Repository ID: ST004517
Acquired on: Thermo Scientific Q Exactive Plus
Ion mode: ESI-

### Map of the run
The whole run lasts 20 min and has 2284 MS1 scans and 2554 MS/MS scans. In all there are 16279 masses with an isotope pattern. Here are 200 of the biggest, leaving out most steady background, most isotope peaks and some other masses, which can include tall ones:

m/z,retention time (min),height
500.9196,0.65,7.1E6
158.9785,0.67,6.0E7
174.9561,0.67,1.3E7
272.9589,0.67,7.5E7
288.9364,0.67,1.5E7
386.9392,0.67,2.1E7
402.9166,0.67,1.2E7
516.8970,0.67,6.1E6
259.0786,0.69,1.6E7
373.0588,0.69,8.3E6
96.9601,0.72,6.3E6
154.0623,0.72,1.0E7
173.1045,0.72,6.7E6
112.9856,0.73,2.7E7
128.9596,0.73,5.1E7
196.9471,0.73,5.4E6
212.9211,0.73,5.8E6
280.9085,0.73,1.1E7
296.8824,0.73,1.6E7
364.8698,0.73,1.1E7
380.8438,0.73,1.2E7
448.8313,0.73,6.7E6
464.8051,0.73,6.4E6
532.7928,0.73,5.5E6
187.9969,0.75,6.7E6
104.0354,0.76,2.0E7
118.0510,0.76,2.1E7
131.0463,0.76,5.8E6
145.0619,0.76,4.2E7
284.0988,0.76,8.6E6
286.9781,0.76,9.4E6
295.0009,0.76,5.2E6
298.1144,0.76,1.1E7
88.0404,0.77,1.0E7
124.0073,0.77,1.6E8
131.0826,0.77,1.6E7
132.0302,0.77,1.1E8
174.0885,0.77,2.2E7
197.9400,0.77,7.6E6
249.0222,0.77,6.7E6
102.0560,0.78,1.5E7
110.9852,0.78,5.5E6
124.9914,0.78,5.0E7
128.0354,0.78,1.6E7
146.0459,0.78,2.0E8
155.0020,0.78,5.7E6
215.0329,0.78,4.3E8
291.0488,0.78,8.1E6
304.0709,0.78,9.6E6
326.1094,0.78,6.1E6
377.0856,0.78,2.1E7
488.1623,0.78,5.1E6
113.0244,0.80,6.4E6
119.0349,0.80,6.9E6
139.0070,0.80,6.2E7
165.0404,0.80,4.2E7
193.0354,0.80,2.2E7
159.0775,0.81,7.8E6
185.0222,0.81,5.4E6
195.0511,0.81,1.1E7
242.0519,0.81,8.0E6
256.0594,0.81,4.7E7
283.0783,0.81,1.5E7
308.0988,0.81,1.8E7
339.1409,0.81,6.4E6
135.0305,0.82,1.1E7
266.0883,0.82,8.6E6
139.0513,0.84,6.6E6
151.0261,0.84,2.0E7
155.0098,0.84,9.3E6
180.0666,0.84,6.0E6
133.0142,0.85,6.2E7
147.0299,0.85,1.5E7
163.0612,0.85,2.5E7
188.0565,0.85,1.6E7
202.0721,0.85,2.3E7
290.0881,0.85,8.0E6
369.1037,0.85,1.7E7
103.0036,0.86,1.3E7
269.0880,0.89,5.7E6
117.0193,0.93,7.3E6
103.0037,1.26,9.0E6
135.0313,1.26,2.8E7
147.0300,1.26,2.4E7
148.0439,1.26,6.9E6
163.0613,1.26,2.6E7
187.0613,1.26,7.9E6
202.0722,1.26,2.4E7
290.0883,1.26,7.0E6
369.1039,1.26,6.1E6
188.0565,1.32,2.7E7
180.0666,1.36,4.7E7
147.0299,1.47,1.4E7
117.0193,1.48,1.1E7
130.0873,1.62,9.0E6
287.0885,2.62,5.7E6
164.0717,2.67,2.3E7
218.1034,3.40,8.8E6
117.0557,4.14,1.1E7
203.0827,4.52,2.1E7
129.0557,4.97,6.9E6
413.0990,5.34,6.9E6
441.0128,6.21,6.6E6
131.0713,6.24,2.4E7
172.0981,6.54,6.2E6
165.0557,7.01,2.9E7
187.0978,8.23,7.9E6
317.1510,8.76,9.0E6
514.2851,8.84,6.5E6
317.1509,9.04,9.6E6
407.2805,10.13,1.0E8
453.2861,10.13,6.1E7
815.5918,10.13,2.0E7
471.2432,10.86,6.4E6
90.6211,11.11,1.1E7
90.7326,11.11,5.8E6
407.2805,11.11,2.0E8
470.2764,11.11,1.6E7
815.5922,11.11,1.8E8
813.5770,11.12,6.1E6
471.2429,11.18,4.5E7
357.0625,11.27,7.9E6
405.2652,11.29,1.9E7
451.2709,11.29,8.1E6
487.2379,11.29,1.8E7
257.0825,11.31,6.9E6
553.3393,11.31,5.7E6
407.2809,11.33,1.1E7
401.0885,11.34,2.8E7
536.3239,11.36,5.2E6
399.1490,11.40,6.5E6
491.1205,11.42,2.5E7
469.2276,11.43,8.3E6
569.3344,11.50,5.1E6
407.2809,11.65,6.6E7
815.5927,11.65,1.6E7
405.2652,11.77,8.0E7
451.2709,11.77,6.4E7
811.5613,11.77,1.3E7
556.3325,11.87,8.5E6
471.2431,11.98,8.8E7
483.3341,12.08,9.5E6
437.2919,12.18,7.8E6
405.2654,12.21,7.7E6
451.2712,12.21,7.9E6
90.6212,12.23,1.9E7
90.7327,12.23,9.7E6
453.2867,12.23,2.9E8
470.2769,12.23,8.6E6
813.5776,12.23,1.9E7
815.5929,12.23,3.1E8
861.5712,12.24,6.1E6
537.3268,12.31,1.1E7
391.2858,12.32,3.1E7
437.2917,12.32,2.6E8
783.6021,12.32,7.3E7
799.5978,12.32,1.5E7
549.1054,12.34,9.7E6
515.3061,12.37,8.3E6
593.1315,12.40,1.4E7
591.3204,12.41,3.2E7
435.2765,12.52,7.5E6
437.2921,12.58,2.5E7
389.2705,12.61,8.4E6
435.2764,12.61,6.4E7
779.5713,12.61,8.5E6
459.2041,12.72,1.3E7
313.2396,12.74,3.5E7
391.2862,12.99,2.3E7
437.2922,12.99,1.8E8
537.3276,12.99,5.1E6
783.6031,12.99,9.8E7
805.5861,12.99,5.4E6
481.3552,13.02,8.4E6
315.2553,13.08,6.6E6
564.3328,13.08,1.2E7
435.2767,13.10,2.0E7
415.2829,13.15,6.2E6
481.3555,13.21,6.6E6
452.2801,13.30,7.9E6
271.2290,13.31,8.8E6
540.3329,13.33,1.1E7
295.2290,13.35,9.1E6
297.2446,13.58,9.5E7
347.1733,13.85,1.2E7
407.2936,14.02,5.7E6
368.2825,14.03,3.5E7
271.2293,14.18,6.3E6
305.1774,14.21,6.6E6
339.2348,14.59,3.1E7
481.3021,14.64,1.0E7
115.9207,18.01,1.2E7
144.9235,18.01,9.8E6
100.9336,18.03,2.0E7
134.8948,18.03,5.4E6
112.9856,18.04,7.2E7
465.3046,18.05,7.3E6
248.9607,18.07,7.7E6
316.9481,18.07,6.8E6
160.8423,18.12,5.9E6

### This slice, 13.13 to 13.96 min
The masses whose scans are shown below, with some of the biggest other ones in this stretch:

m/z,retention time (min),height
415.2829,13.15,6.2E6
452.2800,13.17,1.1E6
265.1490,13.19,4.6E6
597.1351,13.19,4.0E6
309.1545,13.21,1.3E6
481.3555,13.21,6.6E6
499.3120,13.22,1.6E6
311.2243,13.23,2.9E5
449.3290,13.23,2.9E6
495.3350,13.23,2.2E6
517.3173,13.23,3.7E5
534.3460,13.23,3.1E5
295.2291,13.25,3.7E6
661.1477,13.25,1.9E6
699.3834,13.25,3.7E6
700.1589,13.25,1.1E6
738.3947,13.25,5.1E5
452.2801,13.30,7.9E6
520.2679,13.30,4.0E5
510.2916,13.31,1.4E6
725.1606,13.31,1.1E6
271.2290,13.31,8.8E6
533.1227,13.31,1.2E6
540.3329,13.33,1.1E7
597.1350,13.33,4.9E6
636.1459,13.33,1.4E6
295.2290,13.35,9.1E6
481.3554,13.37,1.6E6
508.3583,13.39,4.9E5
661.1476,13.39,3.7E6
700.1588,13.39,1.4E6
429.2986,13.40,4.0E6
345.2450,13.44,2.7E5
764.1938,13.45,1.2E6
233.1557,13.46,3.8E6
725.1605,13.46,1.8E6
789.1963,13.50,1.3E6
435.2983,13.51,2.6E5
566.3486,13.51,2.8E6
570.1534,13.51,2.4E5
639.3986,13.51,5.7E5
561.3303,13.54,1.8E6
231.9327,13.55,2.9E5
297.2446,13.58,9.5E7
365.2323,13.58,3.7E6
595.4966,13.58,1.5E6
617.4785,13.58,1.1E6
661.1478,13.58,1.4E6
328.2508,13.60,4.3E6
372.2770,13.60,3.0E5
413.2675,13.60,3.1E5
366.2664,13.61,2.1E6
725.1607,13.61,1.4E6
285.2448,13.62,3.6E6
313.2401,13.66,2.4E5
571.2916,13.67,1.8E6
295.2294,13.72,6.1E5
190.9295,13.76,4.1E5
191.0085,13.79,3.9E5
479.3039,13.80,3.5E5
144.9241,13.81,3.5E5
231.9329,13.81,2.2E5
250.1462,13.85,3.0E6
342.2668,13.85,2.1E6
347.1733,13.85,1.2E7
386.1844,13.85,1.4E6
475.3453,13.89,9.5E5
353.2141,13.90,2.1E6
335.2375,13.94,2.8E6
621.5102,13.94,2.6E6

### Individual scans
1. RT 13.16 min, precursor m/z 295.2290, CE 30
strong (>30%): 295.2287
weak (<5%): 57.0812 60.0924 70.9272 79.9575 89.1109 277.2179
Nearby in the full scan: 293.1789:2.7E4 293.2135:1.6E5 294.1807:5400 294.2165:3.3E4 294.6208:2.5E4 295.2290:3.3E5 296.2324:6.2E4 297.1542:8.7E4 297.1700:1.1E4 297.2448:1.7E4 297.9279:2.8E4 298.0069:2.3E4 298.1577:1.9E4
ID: Tentative composition C18H31O3-.

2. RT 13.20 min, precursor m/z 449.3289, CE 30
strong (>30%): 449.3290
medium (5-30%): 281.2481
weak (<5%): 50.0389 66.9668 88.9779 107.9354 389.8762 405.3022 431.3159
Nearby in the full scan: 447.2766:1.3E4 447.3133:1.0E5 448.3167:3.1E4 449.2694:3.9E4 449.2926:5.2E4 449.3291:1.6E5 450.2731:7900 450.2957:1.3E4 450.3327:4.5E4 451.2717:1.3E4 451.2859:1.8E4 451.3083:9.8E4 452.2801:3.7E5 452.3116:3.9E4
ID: Tentatively trihydroxycholestanoic acid, CC(CCCC(C)C1CCC2C3C(O)CC4CC(O)CCC4(C)C3CC(O)C12C)C(=O)O or a related isomer (C27H46O5, [M-H]-).
Peak assignments: m/z 281.2481 C18H33O2-; m/z 405.3022 C25H41O4-; m/z 431.3159 C27H43O4-; m/z 449.3290 C27H45O5- precursor

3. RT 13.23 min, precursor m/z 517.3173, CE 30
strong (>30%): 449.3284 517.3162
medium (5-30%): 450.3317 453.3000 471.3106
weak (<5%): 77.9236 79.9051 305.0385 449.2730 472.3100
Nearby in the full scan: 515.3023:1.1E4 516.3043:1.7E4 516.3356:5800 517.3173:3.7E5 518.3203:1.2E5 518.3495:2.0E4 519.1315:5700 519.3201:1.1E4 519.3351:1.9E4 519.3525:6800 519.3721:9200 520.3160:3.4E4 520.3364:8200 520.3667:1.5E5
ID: Appears at about the same time as scan 2, and the two masses fit one molecule, C27H46O5, as [M-H]- there and [M-H+HCOONa]- here. The ion is then C28H46NaO7-.
Peak assignments: m/z 449.3284 C27H45O5-; m/z 453.3000 C27H42NaO4-; m/z 471.3106 C27H44NaO5-; m/z 517.3162 C28H46NaO7- precursor

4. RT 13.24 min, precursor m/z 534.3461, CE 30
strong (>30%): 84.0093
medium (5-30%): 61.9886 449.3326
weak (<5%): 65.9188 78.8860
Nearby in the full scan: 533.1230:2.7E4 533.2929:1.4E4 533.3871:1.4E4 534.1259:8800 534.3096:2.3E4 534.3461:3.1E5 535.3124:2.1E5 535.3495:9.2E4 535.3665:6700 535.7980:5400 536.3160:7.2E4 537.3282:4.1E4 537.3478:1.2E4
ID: Ranked ion formulas (unconfirmed): C27H52NO7S- 0.24.

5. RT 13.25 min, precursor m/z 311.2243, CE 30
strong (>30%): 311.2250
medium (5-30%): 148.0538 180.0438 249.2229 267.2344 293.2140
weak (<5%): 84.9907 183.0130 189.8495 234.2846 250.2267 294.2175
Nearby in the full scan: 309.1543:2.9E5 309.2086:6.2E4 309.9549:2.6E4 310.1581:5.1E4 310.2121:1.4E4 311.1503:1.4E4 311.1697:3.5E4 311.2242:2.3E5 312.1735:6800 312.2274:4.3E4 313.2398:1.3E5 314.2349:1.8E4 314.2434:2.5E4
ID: Losses from the precursor: H2O to 293.2140, CO2 to 267.2344.

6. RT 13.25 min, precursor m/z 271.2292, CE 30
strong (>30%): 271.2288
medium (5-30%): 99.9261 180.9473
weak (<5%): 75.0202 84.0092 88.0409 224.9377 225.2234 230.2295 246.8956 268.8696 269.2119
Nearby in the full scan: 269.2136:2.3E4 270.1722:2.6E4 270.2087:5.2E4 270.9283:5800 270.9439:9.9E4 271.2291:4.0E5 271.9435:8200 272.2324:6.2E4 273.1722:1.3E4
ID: Composition C16H31O3-; not identified further.

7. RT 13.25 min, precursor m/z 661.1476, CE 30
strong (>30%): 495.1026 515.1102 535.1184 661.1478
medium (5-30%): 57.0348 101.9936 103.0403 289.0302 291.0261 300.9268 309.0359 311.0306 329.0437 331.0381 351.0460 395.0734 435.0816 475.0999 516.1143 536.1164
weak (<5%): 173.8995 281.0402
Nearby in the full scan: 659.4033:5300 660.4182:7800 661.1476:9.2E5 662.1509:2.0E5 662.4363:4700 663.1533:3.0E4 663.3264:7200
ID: No confident match or formula.

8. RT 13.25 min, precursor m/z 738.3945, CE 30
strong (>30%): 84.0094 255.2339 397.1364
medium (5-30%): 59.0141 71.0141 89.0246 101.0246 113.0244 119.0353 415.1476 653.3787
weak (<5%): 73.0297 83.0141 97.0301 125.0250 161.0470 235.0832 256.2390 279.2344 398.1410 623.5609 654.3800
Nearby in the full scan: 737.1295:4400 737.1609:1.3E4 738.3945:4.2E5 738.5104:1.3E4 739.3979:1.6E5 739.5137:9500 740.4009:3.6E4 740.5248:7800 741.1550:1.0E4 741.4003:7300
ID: No annotation.

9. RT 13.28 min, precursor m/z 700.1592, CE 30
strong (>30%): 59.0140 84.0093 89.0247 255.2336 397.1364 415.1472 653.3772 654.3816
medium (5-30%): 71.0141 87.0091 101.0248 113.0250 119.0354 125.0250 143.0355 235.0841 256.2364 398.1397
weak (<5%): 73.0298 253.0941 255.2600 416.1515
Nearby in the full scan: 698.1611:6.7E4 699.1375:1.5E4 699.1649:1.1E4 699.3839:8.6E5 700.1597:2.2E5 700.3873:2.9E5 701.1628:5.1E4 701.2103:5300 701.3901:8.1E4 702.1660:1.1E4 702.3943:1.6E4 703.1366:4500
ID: Ranked ion formulas (unconfirmed): C36H31NO12P- 0.10. The spectrum may be mixed.

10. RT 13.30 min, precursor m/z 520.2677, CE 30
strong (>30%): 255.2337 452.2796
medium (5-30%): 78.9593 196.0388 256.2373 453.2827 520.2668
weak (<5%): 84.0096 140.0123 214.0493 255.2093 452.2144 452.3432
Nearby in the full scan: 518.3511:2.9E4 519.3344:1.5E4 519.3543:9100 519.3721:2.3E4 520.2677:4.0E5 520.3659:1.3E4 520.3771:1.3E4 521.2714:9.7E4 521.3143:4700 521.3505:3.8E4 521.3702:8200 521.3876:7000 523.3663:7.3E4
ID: Ranked ion formulas (unconfirmed): C24H43NO9P- 0.89. Top candidate: [M-H]- of C24H44NO9P. Assuming C24H43NO9P-: fragments: 255.2337 C16H31O2-, 196.0388 C5H11NO5P-, 140.0123 C2H7NO4P-, 78.9593 O3P-.

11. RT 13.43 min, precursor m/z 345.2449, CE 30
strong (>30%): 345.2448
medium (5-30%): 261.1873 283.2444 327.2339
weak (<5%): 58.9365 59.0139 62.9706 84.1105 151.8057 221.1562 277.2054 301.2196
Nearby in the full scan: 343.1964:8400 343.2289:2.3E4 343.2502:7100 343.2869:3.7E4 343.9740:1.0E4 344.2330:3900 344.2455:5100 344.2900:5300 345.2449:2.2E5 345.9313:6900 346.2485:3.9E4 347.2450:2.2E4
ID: Losses from the precursor: H2O to 327.2339.

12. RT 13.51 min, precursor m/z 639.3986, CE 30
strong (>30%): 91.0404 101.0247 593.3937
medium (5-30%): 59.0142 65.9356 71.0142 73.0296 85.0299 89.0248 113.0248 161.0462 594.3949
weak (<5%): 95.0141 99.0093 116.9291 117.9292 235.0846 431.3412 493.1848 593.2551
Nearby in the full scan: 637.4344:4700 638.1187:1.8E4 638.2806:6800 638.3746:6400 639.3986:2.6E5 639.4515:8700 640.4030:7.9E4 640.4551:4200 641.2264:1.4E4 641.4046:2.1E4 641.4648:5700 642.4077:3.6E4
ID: Composition C31H59O13-; not identified further.
Peak assignments: m/z 59.0142 C2H3O2-; m/z 71.0142 C3H3O2-; m/z 73.0296 C3H5O2-; m/z 85.0299 C4H5O2-; m/z 89.0248 C3H5O3-; m/z 91.0404 C3H7O3-; m/z 101.0247 C4H5O3-; m/z 113.0248 C5H5O3-; m/z 161.0462 C6H9O5-

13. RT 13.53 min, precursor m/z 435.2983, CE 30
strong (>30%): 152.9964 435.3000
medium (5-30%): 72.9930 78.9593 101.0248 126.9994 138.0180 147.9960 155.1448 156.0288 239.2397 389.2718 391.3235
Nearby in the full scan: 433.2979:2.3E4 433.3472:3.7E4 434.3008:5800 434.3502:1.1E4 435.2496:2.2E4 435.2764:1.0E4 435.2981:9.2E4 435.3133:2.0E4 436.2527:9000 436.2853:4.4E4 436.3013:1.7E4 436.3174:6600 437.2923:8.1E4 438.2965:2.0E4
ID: Ranked ion formulas (unconfirmed): C22H44ClN2O4- 0.10.

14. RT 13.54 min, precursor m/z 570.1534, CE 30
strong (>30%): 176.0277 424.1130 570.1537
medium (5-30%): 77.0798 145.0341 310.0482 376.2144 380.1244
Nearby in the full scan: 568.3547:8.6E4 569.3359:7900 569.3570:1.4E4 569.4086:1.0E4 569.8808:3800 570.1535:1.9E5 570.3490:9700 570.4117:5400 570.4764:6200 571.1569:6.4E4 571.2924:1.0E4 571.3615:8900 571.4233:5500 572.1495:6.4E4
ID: Tentative composition C28H24ClF3N5O3-.
Ranked candidates for C28H25ClF3N5O3 [M-H]-: Cc1c(Cl)cccc1NC(=O)c1cc(NC(=O)c2ccccc2C(F)(F)F)cc2[nH]c(NCC3CCCO3)nc12, p=0.43; something else, p=0.57

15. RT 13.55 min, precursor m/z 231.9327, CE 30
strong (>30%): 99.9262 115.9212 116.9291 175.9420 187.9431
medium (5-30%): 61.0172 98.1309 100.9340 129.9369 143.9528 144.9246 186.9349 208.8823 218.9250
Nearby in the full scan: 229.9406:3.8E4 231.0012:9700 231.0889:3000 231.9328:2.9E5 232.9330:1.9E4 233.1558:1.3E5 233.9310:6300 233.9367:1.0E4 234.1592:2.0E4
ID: Likely inorganic or metal-containing ion.

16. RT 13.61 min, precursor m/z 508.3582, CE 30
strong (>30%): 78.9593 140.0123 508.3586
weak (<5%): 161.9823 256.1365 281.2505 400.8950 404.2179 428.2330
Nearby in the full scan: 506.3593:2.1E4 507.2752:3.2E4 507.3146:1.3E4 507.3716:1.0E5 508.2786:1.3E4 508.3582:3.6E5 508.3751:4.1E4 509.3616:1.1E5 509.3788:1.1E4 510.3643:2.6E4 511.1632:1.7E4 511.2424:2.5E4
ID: Tentatively CC(C)CCCC(C)C1CCC2C3CC=C4CC(OP(=O)(O)OCCN)CCC4(C)C3CCC12C (C29H52NO4P, [M-H]-).
Ranked candidates for C29H52NO4P [M-H]-: CC(C)CCCC(C)C1CCC2C3CC=C4CC(OP(=O)(O)OCCN)CCC4(C)C3CCC12C, p=0.56; something else, p=0.44
Peak assignments: m/z 78.9593 O3P-; m/z 140.0123 C2H7NO4P-; m/z 508.3586 C29H51NO4P- precursor

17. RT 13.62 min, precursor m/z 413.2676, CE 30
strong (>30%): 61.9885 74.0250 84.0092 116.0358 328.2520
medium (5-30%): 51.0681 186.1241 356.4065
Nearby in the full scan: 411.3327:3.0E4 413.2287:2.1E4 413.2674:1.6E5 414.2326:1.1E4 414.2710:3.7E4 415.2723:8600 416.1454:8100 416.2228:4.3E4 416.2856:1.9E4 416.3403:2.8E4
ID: Unknown.

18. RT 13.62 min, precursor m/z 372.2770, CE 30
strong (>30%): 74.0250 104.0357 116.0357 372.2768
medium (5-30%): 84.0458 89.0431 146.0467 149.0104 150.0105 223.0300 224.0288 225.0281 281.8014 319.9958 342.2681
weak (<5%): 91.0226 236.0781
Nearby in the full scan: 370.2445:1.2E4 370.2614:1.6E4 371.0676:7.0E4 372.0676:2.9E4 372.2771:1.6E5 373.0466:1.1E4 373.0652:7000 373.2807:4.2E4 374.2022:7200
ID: Ranked ion formulas (unconfirmed): C20H38NO5- 0.41.

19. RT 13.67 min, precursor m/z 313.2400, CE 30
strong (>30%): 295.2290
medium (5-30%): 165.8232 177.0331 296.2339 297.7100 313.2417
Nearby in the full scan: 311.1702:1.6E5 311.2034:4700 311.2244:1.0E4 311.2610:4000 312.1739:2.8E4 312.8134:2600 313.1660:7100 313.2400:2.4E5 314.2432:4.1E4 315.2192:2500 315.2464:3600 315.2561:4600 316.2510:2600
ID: Tentative composition C18H33O4-.
Peak assignments: m/z 295.2290 C18H31O3-; m/z 313.2417 C18H33O4- precursor

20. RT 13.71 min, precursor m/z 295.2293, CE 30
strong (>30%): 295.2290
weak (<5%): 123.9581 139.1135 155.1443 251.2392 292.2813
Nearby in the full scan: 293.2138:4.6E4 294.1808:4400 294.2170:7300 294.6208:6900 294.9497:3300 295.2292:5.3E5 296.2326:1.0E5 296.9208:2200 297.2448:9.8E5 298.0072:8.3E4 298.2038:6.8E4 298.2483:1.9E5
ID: Likely formula C18H32O3 ([M-H]-, ion C18H31O3-).

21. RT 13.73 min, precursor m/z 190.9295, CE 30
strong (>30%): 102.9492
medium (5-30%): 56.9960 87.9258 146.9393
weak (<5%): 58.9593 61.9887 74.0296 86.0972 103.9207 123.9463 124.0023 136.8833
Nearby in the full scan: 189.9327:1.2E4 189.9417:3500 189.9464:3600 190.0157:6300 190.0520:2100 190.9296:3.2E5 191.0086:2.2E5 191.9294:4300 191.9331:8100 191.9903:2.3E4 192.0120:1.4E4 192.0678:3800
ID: Likely inorganic or metal-containing ion.

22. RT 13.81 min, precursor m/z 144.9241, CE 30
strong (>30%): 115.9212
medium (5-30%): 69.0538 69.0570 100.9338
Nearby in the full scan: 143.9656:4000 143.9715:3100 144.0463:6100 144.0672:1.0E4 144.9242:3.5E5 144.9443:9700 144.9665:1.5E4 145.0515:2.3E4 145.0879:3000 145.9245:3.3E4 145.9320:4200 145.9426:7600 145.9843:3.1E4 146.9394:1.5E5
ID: Likely inorganic or metal-containing ion.

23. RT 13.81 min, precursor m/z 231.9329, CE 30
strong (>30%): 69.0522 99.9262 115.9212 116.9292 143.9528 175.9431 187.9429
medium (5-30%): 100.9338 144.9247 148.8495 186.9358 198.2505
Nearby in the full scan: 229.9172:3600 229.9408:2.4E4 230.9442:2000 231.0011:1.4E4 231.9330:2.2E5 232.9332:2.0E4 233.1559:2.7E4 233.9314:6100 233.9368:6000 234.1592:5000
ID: Likely inorganic or metal-containing ion.

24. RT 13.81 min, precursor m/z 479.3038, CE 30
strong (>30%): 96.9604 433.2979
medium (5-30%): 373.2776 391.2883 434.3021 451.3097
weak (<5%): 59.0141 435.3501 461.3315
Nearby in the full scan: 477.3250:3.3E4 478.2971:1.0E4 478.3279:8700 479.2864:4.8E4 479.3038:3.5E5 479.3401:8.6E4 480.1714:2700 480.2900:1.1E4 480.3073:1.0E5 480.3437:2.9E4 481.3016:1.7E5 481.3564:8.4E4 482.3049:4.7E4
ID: Ranked ion formulas (unconfirmed): C24H47O7S- 0.38. Losses from the precursor: CH2O2 to 433.2979.

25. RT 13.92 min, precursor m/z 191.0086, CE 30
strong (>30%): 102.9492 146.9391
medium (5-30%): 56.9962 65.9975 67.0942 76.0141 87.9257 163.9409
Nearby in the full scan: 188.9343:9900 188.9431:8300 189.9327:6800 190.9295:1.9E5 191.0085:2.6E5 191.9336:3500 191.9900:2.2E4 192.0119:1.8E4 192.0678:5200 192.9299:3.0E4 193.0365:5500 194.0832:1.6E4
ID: Tentative composition C6H4N2NaO4-. Another ion of the same compound would help confirm this. Much of the strong signal is not assigned to this ion.

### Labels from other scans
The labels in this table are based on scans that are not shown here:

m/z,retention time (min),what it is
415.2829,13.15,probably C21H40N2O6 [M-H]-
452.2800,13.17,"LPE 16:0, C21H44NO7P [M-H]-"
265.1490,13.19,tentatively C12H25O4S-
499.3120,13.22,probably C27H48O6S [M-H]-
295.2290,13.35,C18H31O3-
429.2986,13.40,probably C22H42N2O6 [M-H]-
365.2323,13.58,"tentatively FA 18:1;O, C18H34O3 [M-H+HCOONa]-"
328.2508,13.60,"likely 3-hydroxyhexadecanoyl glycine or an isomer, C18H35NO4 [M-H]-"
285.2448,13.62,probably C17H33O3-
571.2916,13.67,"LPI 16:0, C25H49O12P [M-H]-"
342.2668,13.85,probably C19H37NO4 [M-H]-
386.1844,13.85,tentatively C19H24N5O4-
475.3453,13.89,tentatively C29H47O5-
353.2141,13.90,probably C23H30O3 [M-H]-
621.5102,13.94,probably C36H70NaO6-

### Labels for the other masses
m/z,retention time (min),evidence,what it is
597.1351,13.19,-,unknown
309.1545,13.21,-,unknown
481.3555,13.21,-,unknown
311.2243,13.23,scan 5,unknown
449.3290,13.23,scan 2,"tentatively trihydroxycholestanoic acid or an isomer, C27H46O5 [M-H]-"
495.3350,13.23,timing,probably [M+HCOO]- of the molecule that gives 449.3290 (tentatively trihydroxycholestanoic acid or an isomer)
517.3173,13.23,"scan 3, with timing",probably [M-H+HCOONa]- of the molecule that gives 449.3290 (tentatively trihydroxycholestanoic acid or an isomer)
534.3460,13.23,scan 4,unknown
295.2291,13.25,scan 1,tentatively C18H31O3-
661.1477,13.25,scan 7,unknown
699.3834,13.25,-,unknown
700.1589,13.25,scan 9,unknown
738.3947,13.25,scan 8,unknown
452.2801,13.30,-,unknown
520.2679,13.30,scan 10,unknown
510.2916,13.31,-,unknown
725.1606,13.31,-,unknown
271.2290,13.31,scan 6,probably C16H31O3-
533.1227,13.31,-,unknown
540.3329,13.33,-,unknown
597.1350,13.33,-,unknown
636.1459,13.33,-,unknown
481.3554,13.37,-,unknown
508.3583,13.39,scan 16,"tentatively CC(C)CCCC(C)C1CCC2C3CC=C4CC(OP(=O)(O)OCCN)CCC4(C)C3CCC12C, C29H52NO4P [M-H]-"
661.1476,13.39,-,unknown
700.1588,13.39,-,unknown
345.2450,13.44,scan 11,unknown
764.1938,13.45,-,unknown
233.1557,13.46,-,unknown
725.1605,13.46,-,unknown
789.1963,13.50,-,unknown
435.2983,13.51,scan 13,unknown
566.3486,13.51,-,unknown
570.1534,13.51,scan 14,tentatively C28H24ClF3N5O3-
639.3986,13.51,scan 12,C31H59O13-
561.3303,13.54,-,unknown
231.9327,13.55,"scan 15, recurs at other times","probably an inorganic or metal-containing ion (perhaps background, or a peak's tail)"
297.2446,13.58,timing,probably [M-H]- of the molecule that gives 365.2323 (tentatively FA 18:1;O)
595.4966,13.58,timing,probably [2M-H]- of the molecule that gives 365.2323 (tentatively FA 18:1;O)
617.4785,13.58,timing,probably [2M+Na-2H]- of the molecule that gives 365.2323 (tentatively FA 18:1;O)
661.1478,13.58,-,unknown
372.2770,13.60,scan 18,unknown
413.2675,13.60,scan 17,unknown
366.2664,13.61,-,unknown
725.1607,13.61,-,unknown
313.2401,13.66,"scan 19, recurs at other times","tentatively C18H33O4- (perhaps background, or a peak's tail)"
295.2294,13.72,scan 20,probably C18H32O3 [M-H]-
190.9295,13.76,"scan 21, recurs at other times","probably an inorganic or metal-containing ion (perhaps background, or a peak's tail)"
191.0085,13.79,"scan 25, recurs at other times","tentatively C6H4N2NaO4- (the spectrum may be mixed) (perhaps background, or a peak's tail)"
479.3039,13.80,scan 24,unknown
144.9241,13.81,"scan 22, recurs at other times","probably an inorganic or metal-containing ion (perhaps background, or a peak's tail)"
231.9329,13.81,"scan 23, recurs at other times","probably an inorganic or metal-containing ion (perhaps background, or a peak's tail)"
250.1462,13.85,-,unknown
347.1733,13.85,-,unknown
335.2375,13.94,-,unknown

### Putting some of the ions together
- At 13.23 min, 3 masses probably come from one molecule, tentatively trihydroxycholestanoic acid or an isomer (C27H46O5): 449.3290 [M-H]-, 495.3350 [M+HCOO]- and 517.3173 [M-H+HCOONa]-.
- At 13.58 min, 4 masses probably come from one molecule, tentatively FA 18:1;O (C18H34O3): 365.2323 [M-H+HCOONa]-, 297.2446 [M-H]-, 595.4966 [2M-H]- and 617.4785 [2M+Na-2H]-.